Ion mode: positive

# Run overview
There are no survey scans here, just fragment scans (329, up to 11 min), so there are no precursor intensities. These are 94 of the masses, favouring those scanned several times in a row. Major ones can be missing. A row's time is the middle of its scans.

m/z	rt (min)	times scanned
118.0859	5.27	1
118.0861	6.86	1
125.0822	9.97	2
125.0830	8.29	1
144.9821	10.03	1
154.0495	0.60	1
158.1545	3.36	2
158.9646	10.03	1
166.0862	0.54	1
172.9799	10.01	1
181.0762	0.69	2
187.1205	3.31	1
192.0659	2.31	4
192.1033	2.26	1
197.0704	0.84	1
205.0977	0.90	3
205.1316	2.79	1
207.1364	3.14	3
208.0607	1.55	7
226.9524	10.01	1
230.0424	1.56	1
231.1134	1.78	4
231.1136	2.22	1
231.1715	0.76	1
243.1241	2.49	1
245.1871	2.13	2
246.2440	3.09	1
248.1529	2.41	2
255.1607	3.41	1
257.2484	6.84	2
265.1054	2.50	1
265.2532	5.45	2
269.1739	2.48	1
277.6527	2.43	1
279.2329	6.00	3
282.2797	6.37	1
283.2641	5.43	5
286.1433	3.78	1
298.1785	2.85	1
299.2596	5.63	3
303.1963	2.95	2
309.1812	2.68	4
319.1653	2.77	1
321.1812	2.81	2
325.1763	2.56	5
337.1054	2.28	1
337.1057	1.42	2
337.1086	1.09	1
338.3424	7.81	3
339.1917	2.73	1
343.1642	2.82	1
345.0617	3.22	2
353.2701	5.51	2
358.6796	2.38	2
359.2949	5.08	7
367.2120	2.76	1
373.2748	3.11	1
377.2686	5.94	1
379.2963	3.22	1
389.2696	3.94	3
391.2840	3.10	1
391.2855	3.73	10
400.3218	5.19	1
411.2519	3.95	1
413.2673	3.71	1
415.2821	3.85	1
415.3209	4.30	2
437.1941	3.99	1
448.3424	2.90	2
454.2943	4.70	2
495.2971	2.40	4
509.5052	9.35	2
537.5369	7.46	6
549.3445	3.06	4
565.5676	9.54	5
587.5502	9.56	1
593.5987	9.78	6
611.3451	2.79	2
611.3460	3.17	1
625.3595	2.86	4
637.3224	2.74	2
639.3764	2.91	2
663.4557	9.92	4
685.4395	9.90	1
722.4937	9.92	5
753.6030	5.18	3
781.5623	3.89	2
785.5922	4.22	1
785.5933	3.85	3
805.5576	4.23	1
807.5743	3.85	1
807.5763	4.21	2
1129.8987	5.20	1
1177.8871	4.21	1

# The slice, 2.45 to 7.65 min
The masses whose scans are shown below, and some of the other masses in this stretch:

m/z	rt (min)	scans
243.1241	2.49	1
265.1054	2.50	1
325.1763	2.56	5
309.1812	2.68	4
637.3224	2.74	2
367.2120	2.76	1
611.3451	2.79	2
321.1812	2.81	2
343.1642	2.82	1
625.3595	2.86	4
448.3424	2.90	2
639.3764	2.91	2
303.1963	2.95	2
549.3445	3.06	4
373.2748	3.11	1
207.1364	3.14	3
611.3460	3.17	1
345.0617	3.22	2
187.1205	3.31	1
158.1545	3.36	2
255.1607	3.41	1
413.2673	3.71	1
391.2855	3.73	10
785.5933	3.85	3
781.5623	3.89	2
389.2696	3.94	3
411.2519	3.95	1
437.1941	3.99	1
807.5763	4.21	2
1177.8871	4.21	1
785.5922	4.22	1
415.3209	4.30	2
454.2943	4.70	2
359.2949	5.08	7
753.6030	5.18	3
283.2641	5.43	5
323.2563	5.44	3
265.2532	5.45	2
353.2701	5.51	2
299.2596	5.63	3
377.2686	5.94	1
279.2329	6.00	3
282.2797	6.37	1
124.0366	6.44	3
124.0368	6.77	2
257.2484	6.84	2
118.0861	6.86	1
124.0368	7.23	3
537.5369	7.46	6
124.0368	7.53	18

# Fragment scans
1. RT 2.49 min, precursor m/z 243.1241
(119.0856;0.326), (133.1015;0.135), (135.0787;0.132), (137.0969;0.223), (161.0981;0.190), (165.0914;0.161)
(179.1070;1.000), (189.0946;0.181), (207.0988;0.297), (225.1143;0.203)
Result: Ion formula probably C12H19O5+. Another ion of the same compound would help confirm this. Estimated probability 0.84.
Fragment ions: 179.1070 C11H15O2+ (loss of CH2O2 + H2O) | 165.0914 C10H13O2+ (loss of C2H6O3) | 137.0969 C9H13O+ (loss of C3H6O4) | 133.1015 C10H13+ (loss of C2H6O5) | 119.0856 C9H11+ (loss of C3H8O5)

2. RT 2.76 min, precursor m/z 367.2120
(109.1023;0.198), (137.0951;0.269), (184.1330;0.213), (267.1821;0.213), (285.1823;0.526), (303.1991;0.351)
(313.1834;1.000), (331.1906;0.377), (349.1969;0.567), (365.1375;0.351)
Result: Mass differences fit 2 H2O to 331.1906.

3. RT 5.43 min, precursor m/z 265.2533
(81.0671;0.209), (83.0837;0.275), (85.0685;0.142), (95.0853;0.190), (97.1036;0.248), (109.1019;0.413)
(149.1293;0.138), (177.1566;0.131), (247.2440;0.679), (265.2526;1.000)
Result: Composition C18H33O+; not identified further.

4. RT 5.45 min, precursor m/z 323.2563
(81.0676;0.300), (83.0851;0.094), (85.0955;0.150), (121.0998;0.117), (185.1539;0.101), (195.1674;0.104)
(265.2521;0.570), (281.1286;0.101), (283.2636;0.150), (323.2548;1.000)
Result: Fragments with one fitting formula: 83.0851 C6H11+.

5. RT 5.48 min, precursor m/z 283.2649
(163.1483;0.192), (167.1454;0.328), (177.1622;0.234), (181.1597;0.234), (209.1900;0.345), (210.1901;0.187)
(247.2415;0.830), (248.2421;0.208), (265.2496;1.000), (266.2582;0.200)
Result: Composition C18H35O2+; not identified further. Some main peaks are unassigned, so the spectrum may be mixed.

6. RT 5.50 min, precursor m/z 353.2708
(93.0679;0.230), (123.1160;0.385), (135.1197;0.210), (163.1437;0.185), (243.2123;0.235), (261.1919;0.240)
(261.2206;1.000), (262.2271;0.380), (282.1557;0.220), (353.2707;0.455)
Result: Composition C21H37O4+; not identified further. This scan alone may not settle the call. Some main peaks are unassigned, so the spectrum may be mixed.

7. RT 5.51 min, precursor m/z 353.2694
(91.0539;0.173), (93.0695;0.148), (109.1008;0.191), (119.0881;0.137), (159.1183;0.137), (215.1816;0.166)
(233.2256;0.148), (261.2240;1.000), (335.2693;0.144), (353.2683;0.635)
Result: Composition C21H37O4+; not identified further.

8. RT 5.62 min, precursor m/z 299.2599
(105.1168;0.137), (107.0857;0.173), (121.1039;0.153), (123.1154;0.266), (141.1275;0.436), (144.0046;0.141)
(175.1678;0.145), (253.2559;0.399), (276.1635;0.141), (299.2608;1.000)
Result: No annotation.

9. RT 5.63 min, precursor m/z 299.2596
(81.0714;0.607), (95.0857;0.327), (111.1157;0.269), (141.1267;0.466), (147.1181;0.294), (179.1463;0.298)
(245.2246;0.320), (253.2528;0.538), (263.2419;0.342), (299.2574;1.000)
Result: Composition C18H35O3+; not identified further. This scan alone may not settle the call.

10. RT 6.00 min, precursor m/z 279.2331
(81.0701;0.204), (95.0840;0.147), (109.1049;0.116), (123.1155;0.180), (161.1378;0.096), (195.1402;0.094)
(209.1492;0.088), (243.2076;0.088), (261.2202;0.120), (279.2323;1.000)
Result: A weak lead: FA 18:3, C18H30O2, [M+H]+.

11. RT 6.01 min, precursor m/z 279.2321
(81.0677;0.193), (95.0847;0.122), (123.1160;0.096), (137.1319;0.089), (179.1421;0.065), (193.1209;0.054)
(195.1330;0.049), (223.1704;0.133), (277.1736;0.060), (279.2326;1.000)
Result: C18H31O2+; most likely C18H30O2 as [M+H]+. No structure assigned.

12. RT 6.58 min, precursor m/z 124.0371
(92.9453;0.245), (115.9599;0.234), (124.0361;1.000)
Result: Ion formula probably C4H7NNaO2+. This scan alone may not settle the call.

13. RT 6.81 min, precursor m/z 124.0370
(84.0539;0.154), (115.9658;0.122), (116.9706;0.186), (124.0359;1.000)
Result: Ion formula probably C4H7NNaO2+. This scan alone may not settle the call.

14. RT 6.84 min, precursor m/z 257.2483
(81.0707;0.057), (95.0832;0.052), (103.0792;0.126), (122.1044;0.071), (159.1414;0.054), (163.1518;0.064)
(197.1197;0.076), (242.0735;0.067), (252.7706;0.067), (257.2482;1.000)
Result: Composition C16H33O2+; not identified further. This scan alone may not settle the call.

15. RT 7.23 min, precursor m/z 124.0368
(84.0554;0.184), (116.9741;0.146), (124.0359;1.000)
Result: Ion formula probably C4H7NNaO2+. This scan alone may not settle the call.

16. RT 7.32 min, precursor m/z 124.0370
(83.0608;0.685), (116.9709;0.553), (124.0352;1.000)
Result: Ion formula probably C4H7NNaO2+. This scan alone may not settle the call.

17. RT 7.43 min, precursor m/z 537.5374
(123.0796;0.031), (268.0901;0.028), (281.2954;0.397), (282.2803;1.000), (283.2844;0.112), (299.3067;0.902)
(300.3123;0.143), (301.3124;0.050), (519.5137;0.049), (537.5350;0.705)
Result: [M+H]+ of C34H68N2O2; a weak lead is N-[2-(hexadecanoylamino)ethyl]hexadecanamide, CCCCCCCCCCCCCCCC(=O)NCCNC(=O)CCCCCCCCCCCCCCC or something close to it. Estimated probability 0.65. Class: Fatty Acyls.
Fragment ions: 537.5350 C34H69N2O2+ precursor | 299.3067 C18H39N2O+ | 282.2803 C18H36NO+ | 281.2954 C18H37N2+

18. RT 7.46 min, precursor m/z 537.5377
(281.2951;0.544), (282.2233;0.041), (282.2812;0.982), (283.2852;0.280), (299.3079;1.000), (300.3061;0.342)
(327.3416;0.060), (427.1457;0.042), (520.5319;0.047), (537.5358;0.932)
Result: Composition C34H69N2O2+; not identified further. This scan alone may not settle the call.

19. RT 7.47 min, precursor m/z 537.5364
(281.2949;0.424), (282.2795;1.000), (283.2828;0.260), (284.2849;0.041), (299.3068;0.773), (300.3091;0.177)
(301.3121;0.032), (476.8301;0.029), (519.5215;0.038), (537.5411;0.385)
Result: [M+H]+ of C34H68N2O2; a weak lead is N-[2-(hexadecanoylamino)ethyl]hexadecanamide, CCCCCCCCCCCCCCCC(=O)NCCNC(=O)CCCCCCCCCCCCCCC or something close to it. Estimated probability 0.63. Class: Fatty Acyls. This scan alone may not settle the call.
Fragment ions: 537.5411 C34H69N2O2+ precursor | 299.3068 C18H39N2O+ | 282.2795 C18H36NO+ | 281.2949 C18H37N2+

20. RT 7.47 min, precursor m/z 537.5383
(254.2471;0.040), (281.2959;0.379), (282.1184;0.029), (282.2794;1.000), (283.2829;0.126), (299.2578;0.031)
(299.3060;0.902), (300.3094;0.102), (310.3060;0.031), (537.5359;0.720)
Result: [M+H]+ of C34H68N2O2; a weak lead is N-[2-(hexadecanoylamino)ethyl]hexadecanamide, CCCCCCCCCCCCCCCC(=O)NCCNC(=O)CCCCCCCCCCCCCCC or something close to it. Estimated probability 0.65.
Fragment ions: 537.5359 C34H69N2O2+ precursor | 299.3060 C18H39N2O+ | 282.2794 C18H36NO+ | 281.2959 C18H37N2+

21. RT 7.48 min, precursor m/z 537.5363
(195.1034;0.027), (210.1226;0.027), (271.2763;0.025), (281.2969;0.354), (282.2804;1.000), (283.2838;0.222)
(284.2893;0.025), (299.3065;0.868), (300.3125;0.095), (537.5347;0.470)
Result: [M+H]+ of C34H68N2O2; a weak lead is N-[2-(hexadecanoylamino)ethyl]hexadecanamide, CCCCCCCCCCCCCCCC(=O)NCCNC(=O)CCCCCCCCCCCCCCC or something close to it. Estimated probability 0.66. Class: Fatty Acyls.
Fragment ions: 537.5347 C34H69N2O2+ precursor | 299.3065 C18H39N2O+ | 282.2804 C18H36NO+

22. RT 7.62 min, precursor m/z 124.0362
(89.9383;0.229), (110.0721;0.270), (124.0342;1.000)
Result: Ion formula probably C4H7NNaO2+. This scan alone may not settle the call.

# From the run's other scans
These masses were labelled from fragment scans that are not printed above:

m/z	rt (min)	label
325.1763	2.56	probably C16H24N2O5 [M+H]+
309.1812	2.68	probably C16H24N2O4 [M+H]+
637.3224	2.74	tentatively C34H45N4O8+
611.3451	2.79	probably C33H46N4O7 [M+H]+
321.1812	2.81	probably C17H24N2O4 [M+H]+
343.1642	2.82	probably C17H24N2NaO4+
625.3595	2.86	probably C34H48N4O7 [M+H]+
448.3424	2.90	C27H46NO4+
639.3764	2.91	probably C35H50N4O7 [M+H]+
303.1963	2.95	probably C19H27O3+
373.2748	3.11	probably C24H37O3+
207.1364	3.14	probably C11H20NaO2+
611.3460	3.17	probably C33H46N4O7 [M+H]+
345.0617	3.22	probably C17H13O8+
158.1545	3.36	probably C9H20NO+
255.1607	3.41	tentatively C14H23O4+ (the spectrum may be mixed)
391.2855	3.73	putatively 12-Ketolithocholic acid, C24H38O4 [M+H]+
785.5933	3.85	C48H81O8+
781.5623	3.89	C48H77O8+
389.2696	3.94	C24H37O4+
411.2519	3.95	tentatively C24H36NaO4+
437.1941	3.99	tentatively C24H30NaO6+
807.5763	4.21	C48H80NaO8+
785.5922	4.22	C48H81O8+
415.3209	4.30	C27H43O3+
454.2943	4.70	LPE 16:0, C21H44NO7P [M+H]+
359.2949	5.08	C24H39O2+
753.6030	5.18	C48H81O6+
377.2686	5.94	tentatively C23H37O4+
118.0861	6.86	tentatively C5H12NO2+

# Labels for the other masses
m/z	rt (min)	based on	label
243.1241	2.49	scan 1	tentatively C12H19O5+
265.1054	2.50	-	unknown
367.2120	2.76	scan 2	unknown
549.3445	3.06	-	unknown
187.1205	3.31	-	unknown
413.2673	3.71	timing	probably [M+Na]+ of the molecule that gives 391.2855 (putatively 12-Ketolithocholic acid)
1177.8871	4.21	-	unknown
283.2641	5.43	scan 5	probably C18H35O2+ (the spectrum may be mixed)
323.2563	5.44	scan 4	unknown
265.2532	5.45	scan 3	probably C18H33O+
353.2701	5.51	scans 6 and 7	probably C21H37O4+ (the spectrum may be mixed)
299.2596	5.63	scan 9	probably C18H35O3+
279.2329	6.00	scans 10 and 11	tentatively FA 18:3, C18H30O2 [M+H]+
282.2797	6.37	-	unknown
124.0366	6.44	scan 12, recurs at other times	tentatively C4H7NNaO2+ (perhaps background, or a peak's tail)
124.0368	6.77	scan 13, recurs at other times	tentatively C4H7NNaO2+ (perhaps background, or a peak's tail)
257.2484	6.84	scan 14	probably C16H33O2+
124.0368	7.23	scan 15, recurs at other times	tentatively C4H7NNaO2+ (perhaps background, or a peak's tail)
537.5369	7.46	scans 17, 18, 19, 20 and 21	tentatively N-[2-(hexadecanoylamino)ethyl]hexadecanamide or an isomer, C34H68N2O2 [M+H]+, usually a lab contaminant
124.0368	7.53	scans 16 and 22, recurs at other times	tentatively C4H7NNaO2+ (perhaps background, or a peak's tail)

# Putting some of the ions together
- At 3.73 min, 2 masses probably come from one molecule, putatively 12-Ketolithocholic acid (C24H38O4): 391.2855 [M+H]+ and 413.2673 [M+Na]+.